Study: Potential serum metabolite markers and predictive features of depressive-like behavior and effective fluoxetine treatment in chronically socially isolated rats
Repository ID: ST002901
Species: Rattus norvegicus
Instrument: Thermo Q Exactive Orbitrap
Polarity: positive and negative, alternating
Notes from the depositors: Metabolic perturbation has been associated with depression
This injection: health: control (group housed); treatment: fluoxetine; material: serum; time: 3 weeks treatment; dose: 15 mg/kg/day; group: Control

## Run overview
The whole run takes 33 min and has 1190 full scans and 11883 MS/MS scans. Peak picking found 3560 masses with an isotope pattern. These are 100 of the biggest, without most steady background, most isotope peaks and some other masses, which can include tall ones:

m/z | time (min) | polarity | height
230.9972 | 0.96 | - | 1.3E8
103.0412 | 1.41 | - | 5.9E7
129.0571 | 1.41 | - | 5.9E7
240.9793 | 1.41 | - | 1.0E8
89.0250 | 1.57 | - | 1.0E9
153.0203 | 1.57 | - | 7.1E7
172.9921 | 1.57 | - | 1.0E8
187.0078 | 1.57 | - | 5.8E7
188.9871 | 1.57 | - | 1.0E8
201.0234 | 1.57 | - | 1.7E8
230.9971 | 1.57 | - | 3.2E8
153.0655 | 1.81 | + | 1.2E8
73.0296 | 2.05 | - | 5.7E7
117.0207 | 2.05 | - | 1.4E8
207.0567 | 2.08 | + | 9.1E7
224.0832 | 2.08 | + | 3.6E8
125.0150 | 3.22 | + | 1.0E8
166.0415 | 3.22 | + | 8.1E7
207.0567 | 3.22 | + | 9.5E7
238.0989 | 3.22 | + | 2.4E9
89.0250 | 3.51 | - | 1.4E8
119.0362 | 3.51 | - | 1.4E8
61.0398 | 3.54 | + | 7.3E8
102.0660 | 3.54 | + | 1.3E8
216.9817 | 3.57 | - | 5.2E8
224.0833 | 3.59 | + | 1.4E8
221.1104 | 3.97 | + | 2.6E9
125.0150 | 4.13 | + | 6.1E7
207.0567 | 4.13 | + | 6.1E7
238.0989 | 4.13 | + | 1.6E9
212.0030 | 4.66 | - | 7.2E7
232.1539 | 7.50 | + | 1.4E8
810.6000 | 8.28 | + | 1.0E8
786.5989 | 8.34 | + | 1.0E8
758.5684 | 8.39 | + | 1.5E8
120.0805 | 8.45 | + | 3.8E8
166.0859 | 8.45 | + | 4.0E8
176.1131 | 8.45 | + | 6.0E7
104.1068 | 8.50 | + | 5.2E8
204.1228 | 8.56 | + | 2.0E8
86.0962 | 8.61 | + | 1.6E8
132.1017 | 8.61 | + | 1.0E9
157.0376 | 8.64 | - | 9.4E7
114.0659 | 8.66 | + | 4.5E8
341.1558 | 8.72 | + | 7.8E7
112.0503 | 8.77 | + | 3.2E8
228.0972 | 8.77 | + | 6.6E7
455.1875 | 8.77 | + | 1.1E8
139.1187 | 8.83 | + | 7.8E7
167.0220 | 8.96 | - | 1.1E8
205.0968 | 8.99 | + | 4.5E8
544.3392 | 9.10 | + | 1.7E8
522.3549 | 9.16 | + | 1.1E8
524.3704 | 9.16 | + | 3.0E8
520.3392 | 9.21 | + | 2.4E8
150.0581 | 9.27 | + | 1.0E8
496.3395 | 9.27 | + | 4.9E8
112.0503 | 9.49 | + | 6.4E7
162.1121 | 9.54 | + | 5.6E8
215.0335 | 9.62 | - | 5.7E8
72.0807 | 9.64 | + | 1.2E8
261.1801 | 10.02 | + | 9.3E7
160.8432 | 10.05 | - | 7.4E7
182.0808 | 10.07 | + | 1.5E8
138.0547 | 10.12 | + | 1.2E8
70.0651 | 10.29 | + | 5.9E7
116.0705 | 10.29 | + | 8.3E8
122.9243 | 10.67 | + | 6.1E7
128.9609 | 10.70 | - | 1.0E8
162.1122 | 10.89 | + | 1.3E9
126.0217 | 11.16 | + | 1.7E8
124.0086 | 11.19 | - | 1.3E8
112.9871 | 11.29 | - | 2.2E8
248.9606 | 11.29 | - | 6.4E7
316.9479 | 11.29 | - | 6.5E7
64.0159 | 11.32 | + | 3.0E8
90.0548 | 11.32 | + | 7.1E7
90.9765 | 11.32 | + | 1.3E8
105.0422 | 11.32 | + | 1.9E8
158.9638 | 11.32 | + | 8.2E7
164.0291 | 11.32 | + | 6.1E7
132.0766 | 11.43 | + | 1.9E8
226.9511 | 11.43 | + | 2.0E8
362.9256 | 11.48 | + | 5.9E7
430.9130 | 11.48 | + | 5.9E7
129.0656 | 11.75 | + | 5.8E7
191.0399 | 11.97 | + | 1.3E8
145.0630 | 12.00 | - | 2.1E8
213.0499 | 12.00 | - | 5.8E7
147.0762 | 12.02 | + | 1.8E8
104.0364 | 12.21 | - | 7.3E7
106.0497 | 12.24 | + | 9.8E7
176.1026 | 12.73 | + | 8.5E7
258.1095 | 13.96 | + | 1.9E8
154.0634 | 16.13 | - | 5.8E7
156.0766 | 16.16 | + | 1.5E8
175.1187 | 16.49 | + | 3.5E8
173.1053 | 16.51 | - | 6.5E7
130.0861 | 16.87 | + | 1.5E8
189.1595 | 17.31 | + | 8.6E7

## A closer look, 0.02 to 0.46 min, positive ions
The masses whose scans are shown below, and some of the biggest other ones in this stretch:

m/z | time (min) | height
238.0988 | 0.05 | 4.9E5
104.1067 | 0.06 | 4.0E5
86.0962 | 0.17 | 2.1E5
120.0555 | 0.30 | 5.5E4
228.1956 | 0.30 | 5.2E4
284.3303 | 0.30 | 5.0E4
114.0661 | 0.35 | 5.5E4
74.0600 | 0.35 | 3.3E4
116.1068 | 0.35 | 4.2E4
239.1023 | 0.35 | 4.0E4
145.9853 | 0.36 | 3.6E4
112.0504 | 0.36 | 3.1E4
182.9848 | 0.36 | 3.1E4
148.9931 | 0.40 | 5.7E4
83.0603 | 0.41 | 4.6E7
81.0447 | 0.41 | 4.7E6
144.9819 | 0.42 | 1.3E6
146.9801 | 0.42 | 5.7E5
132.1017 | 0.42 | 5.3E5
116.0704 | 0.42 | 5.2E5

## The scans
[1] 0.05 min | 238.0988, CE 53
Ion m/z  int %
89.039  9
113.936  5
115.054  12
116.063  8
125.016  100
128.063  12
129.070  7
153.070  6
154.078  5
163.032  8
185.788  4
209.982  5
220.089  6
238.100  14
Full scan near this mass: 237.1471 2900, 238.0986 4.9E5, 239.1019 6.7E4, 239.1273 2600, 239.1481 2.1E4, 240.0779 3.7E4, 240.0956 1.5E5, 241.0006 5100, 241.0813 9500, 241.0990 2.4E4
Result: Composition C13H17ClNO+; not identified further. Class: Benzene and substituted derivatives.
Peaks:
  89.039: C7H5+ (C6H12ClNO lost)
  115.054: C9H7+ (C4H10ClNO lost)
  125.016: C7H6Cl+ (C6H11NO lost)
  128.063: C10H8+•
  129.070: C10H9+ (C3H8ClNO lost)
  163.032: C10H8Cl+ (C3H9NO lost)
  220.089: C13H15ClN+ (H2O lost)
  238.100: precursor

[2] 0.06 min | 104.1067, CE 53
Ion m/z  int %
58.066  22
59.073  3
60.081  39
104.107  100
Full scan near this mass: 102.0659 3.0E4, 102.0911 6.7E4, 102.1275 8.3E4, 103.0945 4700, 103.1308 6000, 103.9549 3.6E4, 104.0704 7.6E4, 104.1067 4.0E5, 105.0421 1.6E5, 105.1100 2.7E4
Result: Choline, C[N+](C)(C)CCO; C5H14NO, [M]+. No standard was run. Class: Organonitrogen compounds.
Candidates for C5H14NO [M]+, with the chance of each:
  0.92 Choline, C[N+](C)(C)CCO
  0.08 something else
Peaks:
  58.066: C3H8N+ dimethyliminium
  60.081: C3H10N+ protonated trimethylamine
  104.107: precursor

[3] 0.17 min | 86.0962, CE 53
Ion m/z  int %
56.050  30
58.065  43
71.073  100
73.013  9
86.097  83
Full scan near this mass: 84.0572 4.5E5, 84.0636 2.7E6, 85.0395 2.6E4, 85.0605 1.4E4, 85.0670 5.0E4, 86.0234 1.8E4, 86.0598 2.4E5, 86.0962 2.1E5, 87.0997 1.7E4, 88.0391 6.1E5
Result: Composition C5H12N+; not identified further. Class: Organonitrogen compounds.
Peaks:
  56.050: C3H6N+ (C2H6 lost)
  58.065: C3H8N+ (C2H4 lost)
  86.097: precursor

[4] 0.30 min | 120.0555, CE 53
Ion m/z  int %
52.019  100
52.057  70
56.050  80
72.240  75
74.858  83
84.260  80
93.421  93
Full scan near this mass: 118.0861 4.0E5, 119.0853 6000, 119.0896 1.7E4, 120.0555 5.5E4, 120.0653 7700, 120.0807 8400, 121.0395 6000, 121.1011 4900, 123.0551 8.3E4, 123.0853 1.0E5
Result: Composition C6H6N3+; not identified further. Much of the strong signal is not assigned to this ion.

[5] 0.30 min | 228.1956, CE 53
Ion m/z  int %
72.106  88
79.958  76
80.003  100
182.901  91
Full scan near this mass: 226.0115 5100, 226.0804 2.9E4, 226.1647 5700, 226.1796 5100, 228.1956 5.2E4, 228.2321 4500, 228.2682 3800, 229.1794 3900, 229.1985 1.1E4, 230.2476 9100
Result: Composition C13H26NO2+; not identified further. Much of the strong signal is not assigned to this ion.

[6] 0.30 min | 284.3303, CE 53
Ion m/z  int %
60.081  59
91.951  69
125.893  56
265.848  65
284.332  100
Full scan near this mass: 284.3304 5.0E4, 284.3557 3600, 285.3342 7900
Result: Tentative composition C19H42N+. Much of the strong signal is not assigned to this ion.

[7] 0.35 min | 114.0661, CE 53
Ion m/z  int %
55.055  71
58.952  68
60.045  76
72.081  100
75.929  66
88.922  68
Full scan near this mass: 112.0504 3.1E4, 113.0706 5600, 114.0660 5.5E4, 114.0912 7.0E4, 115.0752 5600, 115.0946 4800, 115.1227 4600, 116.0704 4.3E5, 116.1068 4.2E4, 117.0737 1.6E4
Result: Tentative composition C4H8N3O+. Much of the strong signal is not assigned to this ion. The spectrum may be mixed.

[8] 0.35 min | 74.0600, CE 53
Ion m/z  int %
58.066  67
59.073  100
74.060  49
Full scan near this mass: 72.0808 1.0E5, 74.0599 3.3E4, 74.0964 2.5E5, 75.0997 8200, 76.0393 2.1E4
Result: Composition C3H8NO+; not identified further. The spectrum may be mixed.

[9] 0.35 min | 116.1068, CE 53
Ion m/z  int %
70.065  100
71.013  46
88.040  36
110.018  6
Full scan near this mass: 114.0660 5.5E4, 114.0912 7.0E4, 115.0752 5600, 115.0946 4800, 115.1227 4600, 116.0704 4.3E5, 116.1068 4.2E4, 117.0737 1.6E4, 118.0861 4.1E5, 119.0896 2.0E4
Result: Composition C6H14NO+; not identified further.
Peaks:
  70.065: C4H8N+ (C2H6O lost)

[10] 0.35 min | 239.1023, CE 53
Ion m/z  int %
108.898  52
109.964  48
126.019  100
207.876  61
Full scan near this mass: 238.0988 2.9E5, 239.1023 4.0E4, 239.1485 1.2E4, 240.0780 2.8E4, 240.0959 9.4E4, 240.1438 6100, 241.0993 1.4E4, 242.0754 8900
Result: C11H15N2O4+; most likely C11H14N2O4 as [M+H]+. No structure assigned. Much of the strong signal is not assigned to this ion.

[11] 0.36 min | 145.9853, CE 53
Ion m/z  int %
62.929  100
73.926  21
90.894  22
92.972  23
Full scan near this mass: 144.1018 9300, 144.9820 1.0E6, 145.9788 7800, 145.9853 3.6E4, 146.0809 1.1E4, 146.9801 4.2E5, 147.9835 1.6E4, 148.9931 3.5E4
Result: Reads as inorganic or metal-containing ion.

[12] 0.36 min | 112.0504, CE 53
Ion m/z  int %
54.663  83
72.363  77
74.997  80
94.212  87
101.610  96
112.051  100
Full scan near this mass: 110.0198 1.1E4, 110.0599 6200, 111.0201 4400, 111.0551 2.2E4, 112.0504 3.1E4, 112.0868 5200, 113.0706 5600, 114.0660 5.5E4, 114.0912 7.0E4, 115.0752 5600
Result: Tentative composition C4H6N3O+. This ion alone may not settle the call. Much of the strong signal is not assigned to this ion.

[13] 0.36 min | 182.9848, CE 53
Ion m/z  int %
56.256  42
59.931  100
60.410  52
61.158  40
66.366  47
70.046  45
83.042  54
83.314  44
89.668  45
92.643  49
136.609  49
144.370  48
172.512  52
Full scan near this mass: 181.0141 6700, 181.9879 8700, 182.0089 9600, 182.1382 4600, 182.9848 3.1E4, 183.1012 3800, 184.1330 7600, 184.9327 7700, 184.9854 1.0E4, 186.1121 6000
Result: Reads as inorganic or metal-containing ion. This scan alone may not settle the call.

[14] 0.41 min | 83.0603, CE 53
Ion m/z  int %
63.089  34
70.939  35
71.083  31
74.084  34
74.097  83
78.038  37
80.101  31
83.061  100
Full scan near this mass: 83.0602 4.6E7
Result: Tentative composition C4H7N2+. Much of the strong signal is not assigned to this ion.

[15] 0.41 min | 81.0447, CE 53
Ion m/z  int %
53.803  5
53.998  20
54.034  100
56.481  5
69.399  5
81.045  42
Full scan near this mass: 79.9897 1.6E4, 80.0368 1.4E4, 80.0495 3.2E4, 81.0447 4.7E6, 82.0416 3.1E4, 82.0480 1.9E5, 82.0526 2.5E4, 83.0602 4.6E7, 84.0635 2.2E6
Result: C4H5N2+; most likely C4H4N2 as [M+H]+. No structure assigned.
Candidates for C4H4N2 [M+H]+, with the chance of each:
  0.29 Pyrimidine, c1cncnc1
  0.07 Pyridazine, c1ccnnc1
  0.07 Pyrazine, c1cnccn1
  0.57 something else
Peaks:
  54.034: C3H4N+ (HCN lost)
  81.045: precursor

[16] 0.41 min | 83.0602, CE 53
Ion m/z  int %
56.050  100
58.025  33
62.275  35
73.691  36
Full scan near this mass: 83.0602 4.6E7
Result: Composition C4H7N2+; not identified further. This scan alone may not settle the call. Much of the strong signal is not assigned to this ion.

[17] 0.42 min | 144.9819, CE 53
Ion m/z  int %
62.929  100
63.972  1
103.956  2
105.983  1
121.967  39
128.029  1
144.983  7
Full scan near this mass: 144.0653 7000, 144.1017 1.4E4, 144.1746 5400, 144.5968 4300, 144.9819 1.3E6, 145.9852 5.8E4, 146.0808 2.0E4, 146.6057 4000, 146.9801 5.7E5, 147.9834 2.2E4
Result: Reads as inorganic or metal-containing ion.

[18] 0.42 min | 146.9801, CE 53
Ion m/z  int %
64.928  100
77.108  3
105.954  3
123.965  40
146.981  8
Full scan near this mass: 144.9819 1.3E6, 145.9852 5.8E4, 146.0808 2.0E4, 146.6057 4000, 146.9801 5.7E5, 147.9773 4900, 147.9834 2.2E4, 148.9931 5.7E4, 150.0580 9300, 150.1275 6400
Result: Reads as inorganic or metal-containing ion.

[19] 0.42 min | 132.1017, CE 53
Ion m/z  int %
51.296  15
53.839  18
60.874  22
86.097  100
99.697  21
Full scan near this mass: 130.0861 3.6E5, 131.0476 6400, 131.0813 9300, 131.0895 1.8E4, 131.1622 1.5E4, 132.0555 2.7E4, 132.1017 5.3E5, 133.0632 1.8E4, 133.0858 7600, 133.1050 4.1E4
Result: C6H14NO2+; most likely C6H13NO2 as [M+H]+. No structure assigned. Class: Carboxylic acids and derivatives. This scan alone may not settle the call.
Candidates for C6H13NO2 [M+H]+, with the chance of each:
  0.25 Isoleucine, CCC(C)C(N)C(=O)O
  0.04 Leucine, CC(C)CC(N)C(=O)O
  0.71 something else
Peaks:
  86.097: C5H12N+ (CH2O2 lost)

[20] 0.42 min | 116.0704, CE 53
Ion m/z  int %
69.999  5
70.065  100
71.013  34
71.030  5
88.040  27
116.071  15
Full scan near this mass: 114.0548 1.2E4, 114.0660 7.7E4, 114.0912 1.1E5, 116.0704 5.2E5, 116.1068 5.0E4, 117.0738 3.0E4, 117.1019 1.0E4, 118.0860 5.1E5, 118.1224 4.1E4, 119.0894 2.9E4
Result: C5H10NO2+; most likely C5H9NO2 as [M+H]+. No structure assigned. Class: Carboxylic acids and derivatives.
Candidates for C5H9NO2 [M+H]+, with the chance of each:
  0.41 Proline, O=C(O)C1CCCN1
  0.59 something else
Peaks:
  70.065: C4H8N+ (CH2O2 lost)
  71.013: C3H3O2+ (C2H7N lost)
  88.040: C3H6NO2+ (C2H4 lost)
  116.071: precursor

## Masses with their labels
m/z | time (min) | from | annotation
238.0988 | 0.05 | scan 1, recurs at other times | C13H17ClNO+ (perhaps background, or a peak's tail)
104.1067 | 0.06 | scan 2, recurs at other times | Choline, C5H14NO [M]+ (perhaps background, or a peak's tail)
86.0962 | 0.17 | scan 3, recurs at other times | C5H12N+ (perhaps background, or a peak's tail)
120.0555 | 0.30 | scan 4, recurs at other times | probably C6H6N3+ (the spectrum may be mixed) (perhaps background, or a peak's tail)
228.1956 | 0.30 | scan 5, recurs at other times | probably C13H26NO2+ (the spectrum may be mixed) (perhaps background, or a peak's tail)
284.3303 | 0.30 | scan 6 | tentatively C19H42N+ (the spectrum may be mixed)
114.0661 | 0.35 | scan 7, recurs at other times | tentatively C4H8N3O+ (the spectrum may be mixed) (perhaps background, or a peak's tail)
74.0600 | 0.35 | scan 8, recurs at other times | probably C3H8NO+ (the spectrum may be mixed) (perhaps background, or a peak's tail)
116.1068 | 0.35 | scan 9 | C6H14NO+
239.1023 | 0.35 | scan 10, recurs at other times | probably C11H14N2O4 [M+H]+ (the spectrum may be mixed) (perhaps background, or a peak's tail)
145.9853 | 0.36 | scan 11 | probably an inorganic or metal-containing ion
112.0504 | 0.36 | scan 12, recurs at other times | tentatively C4H6N3O+ (the spectrum may be mixed) (perhaps background, or a peak's tail)
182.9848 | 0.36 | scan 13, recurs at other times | probably an inorganic or metal-containing ion (perhaps background, or a peak's tail)
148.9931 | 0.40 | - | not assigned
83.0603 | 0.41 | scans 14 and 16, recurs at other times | tentatively C4H7N2+ (the spectrum may be mixed) (perhaps background, or a peak's tail)
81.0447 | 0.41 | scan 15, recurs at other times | probably C4H4N2 [M+H]+ (perhaps background, or a peak's tail)
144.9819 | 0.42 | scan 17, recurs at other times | probably an inorganic or metal-containing ion (perhaps background, or a peak's tail)
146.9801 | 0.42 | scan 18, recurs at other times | probably an inorganic or metal-containing ion (perhaps background, or a peak's tail)
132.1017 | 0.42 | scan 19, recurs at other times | probably C6H13NO2 [M+H]+ (perhaps background, or a peak's tail)
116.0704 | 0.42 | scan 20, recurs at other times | probably C5H9NO2 [M+H]+ (perhaps background, or a peak's tail)